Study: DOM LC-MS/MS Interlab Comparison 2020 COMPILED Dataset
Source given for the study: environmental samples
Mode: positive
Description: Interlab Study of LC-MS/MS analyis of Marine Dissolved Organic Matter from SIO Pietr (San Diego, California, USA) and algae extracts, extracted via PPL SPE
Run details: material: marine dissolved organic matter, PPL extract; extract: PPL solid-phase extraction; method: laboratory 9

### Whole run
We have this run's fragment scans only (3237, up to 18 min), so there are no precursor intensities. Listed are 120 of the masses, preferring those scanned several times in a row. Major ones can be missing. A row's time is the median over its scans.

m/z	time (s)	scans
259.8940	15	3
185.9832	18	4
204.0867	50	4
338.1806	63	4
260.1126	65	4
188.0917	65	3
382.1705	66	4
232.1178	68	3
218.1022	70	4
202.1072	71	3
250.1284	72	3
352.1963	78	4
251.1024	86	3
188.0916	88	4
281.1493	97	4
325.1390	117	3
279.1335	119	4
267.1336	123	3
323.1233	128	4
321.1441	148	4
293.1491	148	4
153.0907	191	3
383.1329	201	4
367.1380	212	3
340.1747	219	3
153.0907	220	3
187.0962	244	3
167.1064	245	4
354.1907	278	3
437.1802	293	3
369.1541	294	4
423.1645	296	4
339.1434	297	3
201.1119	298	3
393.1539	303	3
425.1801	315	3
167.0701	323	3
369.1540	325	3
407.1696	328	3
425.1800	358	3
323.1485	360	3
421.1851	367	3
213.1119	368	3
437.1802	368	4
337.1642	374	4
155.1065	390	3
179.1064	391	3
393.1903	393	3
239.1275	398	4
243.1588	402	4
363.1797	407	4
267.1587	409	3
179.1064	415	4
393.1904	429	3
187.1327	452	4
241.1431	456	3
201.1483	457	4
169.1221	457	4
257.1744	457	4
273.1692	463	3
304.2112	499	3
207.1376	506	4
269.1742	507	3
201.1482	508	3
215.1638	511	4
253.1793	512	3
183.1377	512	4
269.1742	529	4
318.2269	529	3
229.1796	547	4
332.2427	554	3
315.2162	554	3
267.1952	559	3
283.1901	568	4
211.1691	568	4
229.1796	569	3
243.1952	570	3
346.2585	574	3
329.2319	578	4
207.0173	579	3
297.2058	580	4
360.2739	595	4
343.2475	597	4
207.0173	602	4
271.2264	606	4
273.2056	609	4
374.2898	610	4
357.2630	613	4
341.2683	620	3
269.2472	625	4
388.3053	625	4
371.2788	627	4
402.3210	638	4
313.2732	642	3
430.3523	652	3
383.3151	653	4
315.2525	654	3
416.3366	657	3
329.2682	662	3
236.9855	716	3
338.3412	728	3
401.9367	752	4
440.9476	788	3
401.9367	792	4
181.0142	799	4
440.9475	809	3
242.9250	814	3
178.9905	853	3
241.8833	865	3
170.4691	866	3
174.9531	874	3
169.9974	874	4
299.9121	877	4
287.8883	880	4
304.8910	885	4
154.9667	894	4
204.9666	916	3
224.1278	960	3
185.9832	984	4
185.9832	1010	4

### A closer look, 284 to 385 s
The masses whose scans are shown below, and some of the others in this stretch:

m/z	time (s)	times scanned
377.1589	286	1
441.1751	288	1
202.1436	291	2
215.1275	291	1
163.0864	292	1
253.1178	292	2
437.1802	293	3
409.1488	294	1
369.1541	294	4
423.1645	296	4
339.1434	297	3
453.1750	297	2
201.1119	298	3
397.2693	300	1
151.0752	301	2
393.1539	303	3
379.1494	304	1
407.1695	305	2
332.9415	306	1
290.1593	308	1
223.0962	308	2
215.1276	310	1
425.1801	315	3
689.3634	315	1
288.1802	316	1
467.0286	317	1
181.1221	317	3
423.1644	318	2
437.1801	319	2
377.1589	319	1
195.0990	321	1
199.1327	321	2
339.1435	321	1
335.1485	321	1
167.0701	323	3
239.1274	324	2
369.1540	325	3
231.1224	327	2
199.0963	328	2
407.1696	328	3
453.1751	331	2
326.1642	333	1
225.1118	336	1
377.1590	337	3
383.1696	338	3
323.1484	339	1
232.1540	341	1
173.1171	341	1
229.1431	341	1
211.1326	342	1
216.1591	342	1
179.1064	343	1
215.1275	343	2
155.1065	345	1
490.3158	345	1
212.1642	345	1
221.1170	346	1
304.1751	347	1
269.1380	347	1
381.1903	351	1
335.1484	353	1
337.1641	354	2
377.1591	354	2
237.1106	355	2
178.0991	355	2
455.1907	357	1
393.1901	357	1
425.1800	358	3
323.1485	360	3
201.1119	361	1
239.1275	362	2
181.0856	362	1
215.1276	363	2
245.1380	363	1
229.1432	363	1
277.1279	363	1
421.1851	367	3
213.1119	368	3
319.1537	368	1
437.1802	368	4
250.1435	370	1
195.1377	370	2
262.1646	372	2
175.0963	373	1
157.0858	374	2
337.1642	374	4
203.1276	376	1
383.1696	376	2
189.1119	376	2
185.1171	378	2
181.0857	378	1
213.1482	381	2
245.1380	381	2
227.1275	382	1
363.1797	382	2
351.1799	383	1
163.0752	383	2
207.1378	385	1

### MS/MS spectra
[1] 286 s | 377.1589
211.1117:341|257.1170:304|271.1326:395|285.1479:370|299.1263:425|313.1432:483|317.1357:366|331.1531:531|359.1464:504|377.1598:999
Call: Likely formula C20H24O7 ([M+H]+, ion C20H25O7+). Estimated probability 0.75.
Peak formulas, by exact mass: 211.1117 = C15H15O+ | 257.1170 = C16H17O3+ | 271.1326 = C17H19O3+ | 313.1432 = C19H21O4+ (CH2O2 + H2O lost) | 377.1598 = C20H25O7+ (precursor)

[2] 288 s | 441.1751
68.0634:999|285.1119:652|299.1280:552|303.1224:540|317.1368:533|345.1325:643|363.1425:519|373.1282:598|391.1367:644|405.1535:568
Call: Tentative composition C21H29O10+. Estimated probability 0.82.
Peak formulas, by exact mass: 299.1280 = C18H19O4+ | 303.1224 = C17H19O5+ | 373.1282 = C20H21O7+

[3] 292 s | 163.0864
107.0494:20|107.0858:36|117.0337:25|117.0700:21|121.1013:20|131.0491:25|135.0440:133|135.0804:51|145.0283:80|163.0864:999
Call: Tentative composition C9H11N2O+.

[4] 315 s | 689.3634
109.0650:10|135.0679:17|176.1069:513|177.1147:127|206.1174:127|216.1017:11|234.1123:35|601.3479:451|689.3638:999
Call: Tentative formulas, best first: C36H53N2O11+, score 0.25. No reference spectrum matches.

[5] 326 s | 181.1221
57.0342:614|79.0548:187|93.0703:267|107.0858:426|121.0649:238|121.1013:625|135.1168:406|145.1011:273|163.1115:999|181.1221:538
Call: Likely Dihydroactinidiolide, CC1(C)CCCC2(C)OC(=O)C=C12 (C11H16O2, [M+H]+). Estimated probability 0.79. Class: Benzofurans.
Candidates for C11H16O2 [M+H]+, with the chance of each: Dihydroactinidiolide, CC1(C)CCCC2(C)OC(=O)C=C12: 0.79 | other: 0.21
Peak formulas, by exact mass: 57.0342 = C3H5O+ | 79.0548 = C6H7+ | 93.0703 = C7H9+ (C4H8O2 lost) | 107.0858 = C8H11+ (C3H6O2 lost) | 121.0649 = C8H9O+ (C3H8O lost) | 121.1013 = C9H13+ (C2H4O2 lost) | 135.1168 = C10H15+ (CH2O2 lost) | 145.1011 = C11H13+ (2 H2O lost) | 163.1115 = C11H15O+ (H2O lost) | 181.1221 = C11H17O2+ (precursor)

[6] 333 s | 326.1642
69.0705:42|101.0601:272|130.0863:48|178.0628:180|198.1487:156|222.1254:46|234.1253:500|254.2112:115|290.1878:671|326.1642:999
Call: Losses from the precursor: HCl to 290.1878. By mass alone: 130.0863 C6H12NO2+, 101.0601 C5H9O2+, 69.0705 C5H9+. No formula scored well. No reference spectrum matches.

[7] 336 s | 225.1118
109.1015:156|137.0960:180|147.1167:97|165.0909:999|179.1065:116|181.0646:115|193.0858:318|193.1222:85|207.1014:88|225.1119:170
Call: Likely formula C12H16O4 ([M+H]+, ion C12H17O4+). Estimated probability 0.90.
Candidates for C12H16O4 [M+H]+, with the chance of each: COC(=O)C12CCC(C)(C(=O)C1=O)C2(C)C: 0.24 | CC(=O)OC1CC2C(=O)C(=O)C1(C)C2(C)C: 0.24 | methyl 5-methyl-2,6-dioxobicyclo[3.3.1]nonane-1-carboxylate, COC(=O)C12CCC(=O)C(C)(CCC1=O)C2: 0.12 | C=C(C)C1(C(=O)OC)CCC(=O)C(C)C1=O: 0.09 | other: 0.31
Peak formulas, by exact mass: 109.1015 = C8H13+ | 137.0960 = C9H13O+ (C3H4O3 lost) | 147.1167 = C11H15+ (CH2O4 lost) | 165.0909 = C10H13O2+ (C2H4O2 lost) | 179.1065 = C11H15O2+ (CH2O2 lost) | 193.0858 = C11H13O3+ (CH4O lost) | 207.1014 = C12H15O3+ (H2O lost) | 225.1119 = C12H17O4+ (precursor)

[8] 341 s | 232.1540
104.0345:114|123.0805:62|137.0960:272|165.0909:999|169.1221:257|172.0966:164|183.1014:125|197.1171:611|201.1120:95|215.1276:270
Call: Ion formula C11H22NO4+; adduct and structure open. Estimated probability 1.00.
Peak formulas, by exact mass: 123.0805 = C8H11O+ | 137.0960 = C9H13O+ | 165.0909 = C10H13O2+ | 169.1221 = C10H17O2+ (CH5NO2 lost) | 172.0966 = C8H14NO3+ (C3H8O lost) | 183.1014 = C10H15O3+ | 197.1171 = C11H17O3+ (H2O + NH3 lost) | 201.1120 = C10H17O4+ (CH5N lost) | 215.1276 = C11H19O4+ (NH3 lost)

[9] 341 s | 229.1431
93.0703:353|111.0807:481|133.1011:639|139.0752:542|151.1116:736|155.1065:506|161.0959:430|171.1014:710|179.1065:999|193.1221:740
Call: Likely formula C12H20O4 ([M+H]+, ion C12H21O4+). Estimated probability 0.85.
Peak formulas, by exact mass: 93.0703 = C7H9+ | 111.0807 = C7H11O+ | 133.1011 = C10H13+ | 139.0752 = C8H11O2+ (C4H10O2 lost) | 151.1116 = C10H15O+ (C2H6O3 lost) | 155.1065 = C9H15O2+ (C3H6O2 lost) | 161.0959 = C11H13O+ | 171.1014 = C9H15O3+ (C3H6O lost) | 179.1065 = C11H15O2+ | 193.1221 = C12H17O2+ (2 H2O lost)

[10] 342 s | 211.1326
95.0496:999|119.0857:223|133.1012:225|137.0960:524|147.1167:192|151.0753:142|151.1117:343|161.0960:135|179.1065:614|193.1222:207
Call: Level 3: related to the [M+H]+ ion of Methyl jasmonate, CCC=CCC1C(=O)CCC1CC(=O)OC, with -CH2 (-14.0157 Da). (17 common, 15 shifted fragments) That gives C12H18O3 ([M+H]+). Reads as one CH2 fewer (demethylated form or lower homolog). Treat the relationship as a lead only.
Peak formulas, by exact mass: 95.0496 = C6H7O+ | 119.0857 = C9H11+ (C3H8O3 lost) | 133.1012 = C10H13+ (C2H6O3 lost) | 137.0960 = C9H13O+ (C3H6O2 lost) | 147.1167 = C11H15+ (CH2O2 + H2O lost) | 151.0753 = C9H11O2+ (C3H8O lost) | 151.1117 = C10H15O+ (C2H4O2 lost) | 161.0960 = C11H13O+ | 179.1065 = C11H15O2+ (CH4O lost) | 193.1222 = C12H17O2+ (H2O lost)

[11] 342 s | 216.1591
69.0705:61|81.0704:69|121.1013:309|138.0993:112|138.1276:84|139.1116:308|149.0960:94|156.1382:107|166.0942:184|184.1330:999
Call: Likely formula C11H21NO3 ([M+H]+, ion C11H22NO3+). Estimated probability 0.98. Class: Fatty Acyls.
Peak formulas, by exact mass: 69.0705 = C5H9+ | 81.0704 = C6H9+ | 121.1013 = C9H13+ | 138.1276 = C9H16N+ (C2H6O3 lost) | 139.1116 = C9H15O+ (C2H7NO2 lost) | 149.0960 = C10H13O+ | 156.1382 = C9H18NO+ (C2H4O2 lost) | 184.1330 = C10H18NO2+ (CH4O lost)

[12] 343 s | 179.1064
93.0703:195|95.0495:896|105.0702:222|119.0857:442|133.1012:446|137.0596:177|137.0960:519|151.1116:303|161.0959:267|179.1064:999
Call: Ion formula C11H15O2+; adduct and structure open. Estimated probability 1.00.
Peak formulas, by exact mass: 93.0703 = C7H9+ (C4H6O2 lost) | 95.0495 = C6H7O+ (C5H8O lost) | 105.0702 = C8H9+ (C3H6O2 lost) | 119.0857 = C9H11+ (C2H4O2 lost) | 133.1012 = C10H13+ (CH2O2 lost) | 137.0596 = C8H9O2+ (C3H6 lost) | 137.0960 = C9H13O+ (C2H2O lost) | 151.1116 = C10H15O+ (CO lost) | 161.0959 = C11H13O+ (H2O lost) | 179.1064 = C11H15O2+ (precursor)

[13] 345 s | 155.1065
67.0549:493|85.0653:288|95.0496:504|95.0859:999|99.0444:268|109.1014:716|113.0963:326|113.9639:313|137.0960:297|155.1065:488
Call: Ion formula C9H15O2+; adduct and structure open. Estimated probability 1.00.
Peak formulas, by exact mass: 67.0549 = C5H7+ (C4H8O2 lost) | 85.0653 = C5H9O+ (C4H6O lost) | 95.0496 = C6H7O+ (C3H8O lost) | 95.0859 = C7H11+ (C2H4O2 lost) | 99.0444 = C5H7O2+ (C4H8 lost) | 109.1014 = C8H13+ (CH2O2 lost) | 113.0963 = C7H13O+ (C2H2O lost) | 137.0960 = C9H13O+ (H2O lost) | 155.1065 = C9H15O2+ (precursor)

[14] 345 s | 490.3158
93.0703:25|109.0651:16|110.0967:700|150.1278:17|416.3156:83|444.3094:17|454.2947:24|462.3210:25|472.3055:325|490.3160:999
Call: Ion formula C28H44NO6+; adduct and structure open. Estimated probability 1.00.
Peak formulas, by exact mass: 110.0967 = C7H12N+ | 416.3156 = C26H42NO3+ (C2H2O3 lost) | 472.3055 = C28H42NO5+ (H2O lost) | 490.3160 = C28H44NO6+ (precursor)

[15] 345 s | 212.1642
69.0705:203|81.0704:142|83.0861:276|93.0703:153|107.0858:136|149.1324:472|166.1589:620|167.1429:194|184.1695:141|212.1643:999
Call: Ion formula C12H22NO2+; adduct and structure open. Estimated probability 1.00.
Candidates, with the chance of each: azacyclotridecane-2,13-dione, O=C1CCCCCCCCCCC(=O)N1 as [M+H]+: 0.16 | 12-amino-12-oxododecanoic acid, NC(=O)CCCCCCCCCCC(=O)O as [M+H-H2O]+ (in silico): 0.09 | other: 0.75
Peak formulas, by exact mass: 69.0705 = C5H9+ | 81.0704 = C6H9+ | 83.0861 = C6H11+ | 93.0703 = C7H9+ | 107.0858 = C8H11+ | 149.1324 = C11H17+ (CH5NO2 lost) | 166.1589 = C11H20N+ (CH2O2 lost) | 167.1429 = C11H19O+ (CH3NO lost) | 184.1695 = C11H22NO+ (CO lost) | 212.1643 = C12H22NO2+ (precursor)

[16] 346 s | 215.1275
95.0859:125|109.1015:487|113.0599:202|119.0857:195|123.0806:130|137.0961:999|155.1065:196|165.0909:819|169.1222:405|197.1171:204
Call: Likely formula C11H18O4 ([M+H]+, ion C11H19O4+). Estimated probability 0.98.
Peak formulas, by exact mass: 95.0859 = C7H11+ | 109.1015 = C8H13+ | 113.0599 = C6H9O2+ | 119.0857 = C9H11+ | 123.0806 = C8H11O+ (C3H8O3 lost) | 137.0961 = C9H13O+ (C2H6O3 lost) | 155.1065 = C9H15O2+ (C2H4O2 lost) | 165.0909 = C10H13O2+ | 169.1222 = C10H17O2+ (CH2O2 lost) | 197.1171 = C11H17O3+ (H2O lost)

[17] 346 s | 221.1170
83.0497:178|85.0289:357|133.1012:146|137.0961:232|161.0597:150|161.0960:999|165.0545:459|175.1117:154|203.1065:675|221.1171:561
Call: Ion formula C13H17O3+; adduct and structure open. Estimated probability 1.00.
Peak formulas, by exact mass: 83.0497 = C5H7O+ | 85.0289 = C4H5O2+ | 133.1012 = C10H13+ (C3H4O3 lost) | 137.0961 = C9H13O+ (C4H4O2 lost) | 161.0597 = C10H9O2+ (C3H8O lost) | 161.0960 = C11H13O+ (C2H4O2 lost) | 165.0545 = C9H9O3+ (C4H8 lost) | 175.1117 = C12H15O+ (CH2O2 lost) | 203.1065 = C13H15O2+ (H2O lost) | 221.1171 = C13H17O3+ (precursor)

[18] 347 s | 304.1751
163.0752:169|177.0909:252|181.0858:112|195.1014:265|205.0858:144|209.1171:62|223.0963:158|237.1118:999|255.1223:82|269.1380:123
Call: Likely formula C14H22O6 ([M+NH4]+, ion C14H26NO6+). Estimated probability 0.99.
Peak formulas, by exact mass: 163.0752 = C10H11O2+ | 177.0909 = C11H13O2+ | 195.1014 = C11H15O3+ | 205.0858 = C12H13O3+ | 209.1171 = C12H17O3+ | 223.0963 = C12H15O4+ | 237.1118 = C13H17O4+ | 255.1223 = C13H19O5+ | 269.1380 = C14H21O5+ (H2O + NH3 lost)

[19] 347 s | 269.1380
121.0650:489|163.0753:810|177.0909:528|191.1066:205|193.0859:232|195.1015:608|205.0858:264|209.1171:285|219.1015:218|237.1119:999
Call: Appears at about the same time as scan 18, and the two masses fit one molecule, C14H22O6, as [M+NH4]+ there and [M+H-H2O]+ here. That would make the ion C14H21O5+.
Peak formulas, by exact mass: 121.0650 = C8H9O+ | 163.0753 = C10H11O2+ | 177.0909 = C11H13O2+ (C3H8O3 lost) | 191.1066 = C12H15O2+ (C2H6O3 lost) | 193.0859 = C11H13O3+ (C3H8O2 lost) | 195.1015 = C11H15O3+ (C3H6O2 lost) | 205.0858 = C12H13O3+ | 209.1171 = C12H17O3+ (C2H4O2 lost) | 219.1015 = C13H15O3+ | 237.1119 = C13H17O4+ (CH4O lost)

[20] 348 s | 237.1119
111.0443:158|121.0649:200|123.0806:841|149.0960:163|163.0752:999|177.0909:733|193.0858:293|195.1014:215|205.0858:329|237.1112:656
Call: Ion formula C13H17O4+; adduct and structure open. Estimated probability 1.00.
Peak formulas, by exact mass: 111.0443 = C6H7O2+ | 121.0649 = C8H9O+ | 123.0806 = C8H11O+ | 149.0960 = C10H13O+ (C3H4O3 lost) | 163.0752 = C10H11O2+ (C3H6O2 lost) | 177.0909 = C11H13O2+ (C2H4O2 lost) | 193.0858 = C11H13O3+ (C2H4O lost) | 195.1014 = C11H15O3+ (C2H2O lost) | 205.0858 = C12H13O3+ (CH4O lost) | 237.1112 = C13H17O4+ (precursor)

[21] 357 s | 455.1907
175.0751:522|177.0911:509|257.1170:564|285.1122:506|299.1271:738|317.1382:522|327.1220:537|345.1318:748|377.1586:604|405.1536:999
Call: Tentative composition C22H31O10+. Estimated probability 0.82.
Peak formulas, by exact mass: 175.0751 = C11H11O2+ | 177.0911 = C11H13O2+ | 257.1170 = C16H17O3+ | 317.1382 = C18H21O5+

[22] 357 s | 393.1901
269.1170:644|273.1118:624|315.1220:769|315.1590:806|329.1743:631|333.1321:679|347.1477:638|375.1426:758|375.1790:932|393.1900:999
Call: Likely formula C21H28O7 ([M+H]+, ion C21H29O7+).

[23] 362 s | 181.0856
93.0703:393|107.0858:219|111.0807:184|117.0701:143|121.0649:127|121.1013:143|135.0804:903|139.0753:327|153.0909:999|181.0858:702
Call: Ion formula C10H13O3+; adduct and structure open. Estimated probability 1.00.
Peak formulas, by exact mass: 93.0703 = C7H9+ (C3H4O3 lost) | 107.0858 = C8H11+ (C2H2O3 lost) | 111.0807 = C7H11O+ (C3H2O2 lost) | 117.0701 = C9H9+ (CH2O2 + H2O lost) | 121.0649 = C8H9O+ (C2H4O2 lost) | 135.0804 = C9H11O+ (CH2O2 lost) | 139.0753 = C8H11O2+ (C2H2O lost) | 153.0909 = C9H13O2+ (CO lost) | 181.0858 = C10H13O3+ (precursor)

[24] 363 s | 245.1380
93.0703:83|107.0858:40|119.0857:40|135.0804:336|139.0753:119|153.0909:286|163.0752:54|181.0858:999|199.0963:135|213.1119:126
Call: Likely formula C12H20O5 ([M+H]+, ion C12H21O5+). Estimated probability 0.98.
Peak formulas, by exact mass: 93.0703 = C7H9+ | 107.0858 = C8H11+ | 135.0804 = C9H11O+ | 139.0753 = C8H11O2+ | 153.0909 = C9H13O2+ (C3H8O3 lost) | 163.0752 = C10H11O2+ | 181.0858 = C10H13O3+ | 199.0963 = C10H15O4+ (C2H6O lost) | 213.1119 = C11H17O4+ (CH4O lost)

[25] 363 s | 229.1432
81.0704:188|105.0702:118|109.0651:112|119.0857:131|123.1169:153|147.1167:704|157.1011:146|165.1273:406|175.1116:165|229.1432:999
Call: Tentative: FA 12:2;O2 (C12H20O4, [M+H]+). Class: fatty acid.
Peak formulas, by exact mass: 81.0704 = C6H9+ | 105.0702 = C8H9+ | 109.0651 = C7H9O+ | 119.0857 = C9H11+ | 123.1169 = C9H15+ | 147.1167 = C11H15+ | 157.1011 = C12H13+ | 165.1273 = C11H17O+ (CH2O2 + H2O lost) | 175.1116 = C12H15O+ (3 H2O lost) | 229.1432 = C12H21O4+ (precursor)

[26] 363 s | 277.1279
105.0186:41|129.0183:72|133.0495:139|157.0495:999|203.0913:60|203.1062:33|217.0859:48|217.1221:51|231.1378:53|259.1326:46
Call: [M+H]+ of C12H20O7; probably Triethyl citrate, CCOC(=O)CC(O)(CC(=O)OCC)C(=O)OCC or a near isomer. Estimated probability 0.76.
Candidates for C12H20O7 [M+H]+, with the chance of each: Triethyl citrate, CCOC(=O)CC(O)(CC(=O)OCC)C(=O)OCC: 0.29 | diethyl 3-hydroxy-3-(2-methoxyacetyl)pentanedioate, CCOC(=O)CC(O)(CC(=O)OCC)C(=O)COC: 0.03 | other: 0.68
Peak formulas, by exact mass: 105.0186 = C3H5O4+ | 129.0183 = C5H5O4+ | 133.0495 = C5H9O4+ | 157.0495 = C7H9O4+ | 203.0913 = C9H15O5+ (C3H6O2 lost)

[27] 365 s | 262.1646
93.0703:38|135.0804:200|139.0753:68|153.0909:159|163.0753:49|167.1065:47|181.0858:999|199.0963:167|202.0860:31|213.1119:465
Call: Ion formula C12H24NO5+; adduct and structure open. Estimated probability 1.00.
Peak formulas, by exact mass: 135.0804 = C9H11O+ | 139.0753 = C8H11O2+ | 153.0909 = C9H13O2+ | 163.0753 = C10H11O2+ | 167.1065 = C10H15O2+ | 181.0858 = C10H13O3+ | 199.0963 = C10H15O4+ | 213.1119 = C11H17O4+

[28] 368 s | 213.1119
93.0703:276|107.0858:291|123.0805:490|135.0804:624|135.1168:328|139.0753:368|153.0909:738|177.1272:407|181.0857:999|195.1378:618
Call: Ion formula C11H17O4+; adduct and structure open. Estimated probability 1.00.
Peak formulas, by exact mass: 93.0703 = C7H9+ | 107.0858 = C8H11+ | 123.0805 = C8H11O+ (C3H6O3 lost) | 135.0804 = C9H11O+ (C2H6O3 lost) | 135.1168 = C10H15+ (CH2O4 lost) | 139.0753 = C8H11O2+ (C3H6O2 lost) | 153.0909 = C9H13O2+ (C2H4O2 lost) | 181.0857 = C10H13O3+ (CH4O lost)

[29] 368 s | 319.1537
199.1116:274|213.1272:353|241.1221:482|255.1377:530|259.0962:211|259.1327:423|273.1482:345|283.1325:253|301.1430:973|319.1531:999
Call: Ion formula C18H23O5+; adduct and structure open. Estimated probability 1.00.
Peak formulas, by exact mass: 199.1116 = C14H15O+ | 213.1272 = C15H17O+ | 241.1221 = C16H17O2+ (C2H6O3 lost) | 255.1377 = C17H19O2+ (CH2O2 + H2O lost) | 259.0962 = C15H15O4+ (C3H8O lost) | 259.1327 = C16H19O3+ (C2H4O2 lost) | 273.1482 = C17H21O3+ (CH2O2 lost) | 283.1325 = C18H19O3+ (2 H2O lost) | 301.1430 = C18H21O4+ (H2O lost) | 319.1531 = C18H23O5+ (precursor)

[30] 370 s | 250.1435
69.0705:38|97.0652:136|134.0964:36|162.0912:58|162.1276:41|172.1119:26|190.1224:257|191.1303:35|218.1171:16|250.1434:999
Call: Ion formula C14H20NO3+; adduct and structure open. Estimated probability 1.00.
Peak formulas, by exact mass: 69.0705 = C5H9+ | 97.0652 = C6H9O+ | 134.0964 = C9H12N+ | 162.0912 = C10H12NO+ (C4H8O2 lost) | 162.1276 = C11H16N+ (C3H4O3 lost) | 172.1119 = C12H14N+ (C2H6O3 lost) | 190.1224 = C12H16NO+ (C2H4O2 lost) | 191.1303 = C12H17NO+• | 218.1171 = C13H16NO2+ (CH4O lost) | 250.1434 = C14H20NO3+ (precursor)

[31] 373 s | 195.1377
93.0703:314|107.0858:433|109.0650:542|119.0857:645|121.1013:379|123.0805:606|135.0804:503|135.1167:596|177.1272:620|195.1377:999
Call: Ion formula C12H19O2+; adduct and structure open. Estimated probability 1.00.
Peak formulas, by exact mass: 93.0703 = C7H9+ | 107.0858 = C8H11+ (C4H8O2 lost) | 109.0650 = C7H9O+ (C5H10O lost) | 119.0857 = C9H11+ (C3H8O2 lost) | 121.1013 = C9H13+ (C3H6O2 lost) | 123.0805 = C8H11O+ (C4H8O lost) | 135.0804 = C9H11O+ (C3H8O lost) | 135.1167 = C10H15+ (C2H4O2 lost) | 177.1272 = C12H17O+ (H2O lost) | 195.1377 = C12H19O2+ (precursor)

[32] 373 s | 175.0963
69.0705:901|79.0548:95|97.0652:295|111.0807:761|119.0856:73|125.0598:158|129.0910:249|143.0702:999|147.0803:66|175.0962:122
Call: Ion formula C8H15O4+; adduct and structure open. Possibly formed in the source. Estimated probability 1.00.
Peak formulas, by exact mass: 69.0705 = C5H9+ | 79.0548 = C6H7+ | 97.0652 = C6H9O+ (C2H6O3 lost) | 111.0807 = C7H11O+ (CH2O2 + H2O lost) | 125.0598 = C7H9O2+ | 129.0910 = C7H13O2+ (CH2O2 lost) | 143.0702 = C7H11O3+ (CH4O lost) | 175.0962 = C8H15O4+ (precursor)

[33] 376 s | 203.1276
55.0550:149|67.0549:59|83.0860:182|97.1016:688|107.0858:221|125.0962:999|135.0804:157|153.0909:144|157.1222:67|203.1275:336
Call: Tentatively COC(=O)CCCCCCCC(=O)O (C10H18O4, [M+H]+). Estimated probability 0.66.
Candidates for C10H18O4 [M+H]+, with the chance of each: COC(=O)CCCCCCCC(=O)O: 0.66 | Sebacic acid, O=C(O)CCCCCCCCC(=O)O: 0.09 | other: 0.25
Peak formulas, by exact mass: 55.0550 = C4H7+ | 67.0549 = C5H7+ | 83.0860 = C6H11+ | 97.1016 = C7H13+ | 107.0858 = C8H11+ | 125.0962 = C8H13O+ (C2H6O3 lost) | 135.0804 = C9H11O+ | 153.0909 = C9H13O2+ | 157.1222 = C9H17O2+ (CH2O2 lost) | 203.1275 = C10H19O4+ (precursor)

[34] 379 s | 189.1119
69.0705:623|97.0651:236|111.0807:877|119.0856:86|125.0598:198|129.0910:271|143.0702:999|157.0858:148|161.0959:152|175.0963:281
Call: Likely formula C9H16O4 ([M+H]+, ion C9H17O4+). Estimated probability 0.96.
Peak formulas, by exact mass: 69.0705 = C5H9+ | 97.0651 = C6H9O+ (C3H8O3 lost) | 111.0807 = C7H11O+ (C2H6O3 lost) | 125.0598 = C7H9O2+ | 129.0910 = C7H13O2+ (C2H4O2 lost) | 143.0702 = C7H11O3+ (C2H6O lost) | 157.0858 = C8H13O3+ (CH4O lost) | 175.0963 = C8H15O4+ (CH2 lost)

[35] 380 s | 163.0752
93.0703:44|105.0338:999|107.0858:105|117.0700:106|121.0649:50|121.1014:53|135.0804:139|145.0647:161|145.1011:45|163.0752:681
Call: Ion formula C10H11O2+; adduct and structure open. Estimated probability 1.00.
Peak formulas, by exact mass: 93.0703 = C7H9+ (C3H2O2 lost) | 105.0338 = C7H5O+ (C3H6O lost) | 107.0858 = C8H11+ (C2O2 lost) | 117.0700 = C9H9+ (CH2O2 lost) | 121.0649 = C8H9O+ (C2H2O lost) | 135.0804 = C9H11O+ (CO lost) | 145.0647 = C10H9O+ (H2O lost) | 163.0752 = C10H11O2+ (precursor)

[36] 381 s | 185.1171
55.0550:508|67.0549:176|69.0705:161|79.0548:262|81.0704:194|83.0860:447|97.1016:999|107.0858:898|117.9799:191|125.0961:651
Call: Appears at about the same time as scan 33, and together they fit one molecule, C10H18O4, as [M+H]+ there and [M+H-H2O]+ here. The ion is then C10H17O3+.
Peak formulas, by exact mass: 55.0550 = C4H7+ | 67.0549 = C5H7+ | 69.0705 = C5H9+ | 79.0548 = C6H7+ | 81.0704 = C6H9+ | 83.0860 = C6H11+ | 97.1016 = C7H13+ (C3H4O3 lost) | 107.0858 = C8H11+ (C2H6O3 lost) | 125.0961 = C8H13O+ (C2H4O2 lost)

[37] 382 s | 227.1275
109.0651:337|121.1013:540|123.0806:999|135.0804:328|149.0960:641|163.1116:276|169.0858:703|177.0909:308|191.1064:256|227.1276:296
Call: Likely formula C12H18O4 ([M+H]+, ion C12H19O4+). Estimated probability 0.84.
Peak formulas, by exact mass: 109.0651 = C7H9O+ | 121.1013 = C9H13+ | 123.0806 = C8H11O+ | 135.0804 = C9H11O+ (C3H8O3 lost) | 149.0960 = C10H13O+ (C2H6O3 lost) | 163.1116 = C11H15O+ (CH2O2 + H2O lost) | 169.0858 = C9H13O3+ (C3H6O lost) | 177.0909 = C11H13O2+ | 191.1064 = C12H15O2+ (2 H2O lost) | 227.1276 = C12H19O4+ (precursor)

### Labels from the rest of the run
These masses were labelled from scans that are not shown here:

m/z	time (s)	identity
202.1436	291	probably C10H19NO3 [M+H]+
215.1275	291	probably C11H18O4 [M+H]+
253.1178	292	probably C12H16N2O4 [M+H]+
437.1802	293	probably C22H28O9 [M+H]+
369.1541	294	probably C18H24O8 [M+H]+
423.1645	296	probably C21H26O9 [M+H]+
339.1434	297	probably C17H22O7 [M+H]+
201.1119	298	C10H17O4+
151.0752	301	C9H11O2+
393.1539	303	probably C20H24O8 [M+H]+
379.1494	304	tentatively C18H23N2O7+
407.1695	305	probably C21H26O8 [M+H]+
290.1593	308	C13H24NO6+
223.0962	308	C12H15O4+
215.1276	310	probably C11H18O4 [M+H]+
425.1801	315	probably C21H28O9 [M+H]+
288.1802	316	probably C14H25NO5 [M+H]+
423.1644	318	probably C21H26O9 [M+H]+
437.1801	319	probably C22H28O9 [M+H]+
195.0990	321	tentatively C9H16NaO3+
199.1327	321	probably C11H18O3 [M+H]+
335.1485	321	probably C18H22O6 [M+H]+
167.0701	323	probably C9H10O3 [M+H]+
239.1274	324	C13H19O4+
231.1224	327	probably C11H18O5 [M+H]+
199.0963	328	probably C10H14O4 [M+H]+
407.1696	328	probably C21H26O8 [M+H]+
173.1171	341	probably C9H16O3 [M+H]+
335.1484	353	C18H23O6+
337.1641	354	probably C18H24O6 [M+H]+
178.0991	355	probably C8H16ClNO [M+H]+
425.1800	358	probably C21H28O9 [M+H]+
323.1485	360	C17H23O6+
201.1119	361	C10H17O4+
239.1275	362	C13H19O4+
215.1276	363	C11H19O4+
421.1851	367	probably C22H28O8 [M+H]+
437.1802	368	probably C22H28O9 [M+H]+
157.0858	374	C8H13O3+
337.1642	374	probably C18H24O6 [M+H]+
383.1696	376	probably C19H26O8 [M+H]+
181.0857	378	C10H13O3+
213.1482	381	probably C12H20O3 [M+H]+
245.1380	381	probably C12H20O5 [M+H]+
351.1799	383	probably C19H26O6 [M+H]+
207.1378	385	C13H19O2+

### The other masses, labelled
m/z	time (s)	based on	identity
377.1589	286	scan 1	probably C20H24O7 [M+H]+
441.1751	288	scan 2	tentatively C21H29O10+
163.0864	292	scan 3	tentatively C9H11N2O+
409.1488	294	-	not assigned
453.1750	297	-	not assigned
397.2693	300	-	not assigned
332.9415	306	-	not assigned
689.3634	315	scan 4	not assigned
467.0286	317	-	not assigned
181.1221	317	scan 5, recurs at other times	likely Dihydroactinidiolide, C11H16O2 [M+H]+ (perhaps background, or a peak's tail)
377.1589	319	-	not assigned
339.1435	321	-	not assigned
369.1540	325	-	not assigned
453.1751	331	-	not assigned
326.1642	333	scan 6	not assigned
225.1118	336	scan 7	probably C12H16O4 [M+H]+
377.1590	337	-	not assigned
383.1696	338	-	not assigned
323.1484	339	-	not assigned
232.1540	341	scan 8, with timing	probably [M+NH4]+ of the molecule that gives 215.1275 (C11H18O4)
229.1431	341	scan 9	probably C12H20O4 [M+H]+
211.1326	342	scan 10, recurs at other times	probably C12H18O3 [M+H]+ (perhaps background, or a peak's tail)
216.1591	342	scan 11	probably C11H21NO3 [M+H]+
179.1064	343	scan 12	C11H15O2+
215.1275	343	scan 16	probably C11H18O4 [M+H]+
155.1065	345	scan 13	C9H15O2+
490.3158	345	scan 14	C28H44NO6+
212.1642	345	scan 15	C12H22NO2+
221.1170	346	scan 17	C13H17O3+
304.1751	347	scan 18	probably C14H22O6 [M+NH4]+
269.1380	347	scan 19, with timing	probably [M+H-H2O]+ of the molecule that gives 304.1751 (C14H22O6)
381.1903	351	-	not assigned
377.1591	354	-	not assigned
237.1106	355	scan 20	C13H17O4+
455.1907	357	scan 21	tentatively C22H31O10+
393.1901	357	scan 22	probably C21H28O7 [M+H]+
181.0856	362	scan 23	C10H13O3+
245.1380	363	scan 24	probably C12H20O5 [M+H]+
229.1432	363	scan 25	tentatively FA 12:2;O2 or an isomer, C12H20O4 [M+H]+
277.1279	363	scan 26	likely Triethyl citrate or an isomer, C12H20O7 [M+H]+, usually a lab contaminant
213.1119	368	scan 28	C11H17O4+
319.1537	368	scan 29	C18H23O5+
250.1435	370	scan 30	C14H20NO3+
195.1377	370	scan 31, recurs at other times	C12H19O2+ (perhaps background, or a peak's tail)
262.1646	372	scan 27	C12H24NO5+
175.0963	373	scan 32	C8H15O4+
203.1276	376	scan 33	tentatively COC(=O)CCCCCCCC(=O)O, C10H18O4 [M+H]+
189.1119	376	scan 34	probably C9H16O4 [M+H]+
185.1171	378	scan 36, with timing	probably [M+H-H2O]+ of the molecule that gives 203.1276 (tentatively COC(=O)CCCCCCCC(=O)O)
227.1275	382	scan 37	probably C12H18O4 [M+H]+
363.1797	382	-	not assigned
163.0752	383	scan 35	C10H11O2+

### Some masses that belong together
- At 343 s, 2 masses probably come from one molecule, C11H18O4: 215.1275 [M+H]+ and 232.1540 [M+NH4]+.
- At 347 s, 2 masses probably come from one molecule, C14H22O6: 304.1751 [M+NH4]+ and 269.1380 [M+H-H2O]+.
- At 376 s, 2 masses probably come from one molecule, tentatively COC(=O)CCCCCCCC(=O)O (C10H18O4): 203.1276 [M+H]+ and 185.1171 [M+H-H2O]+.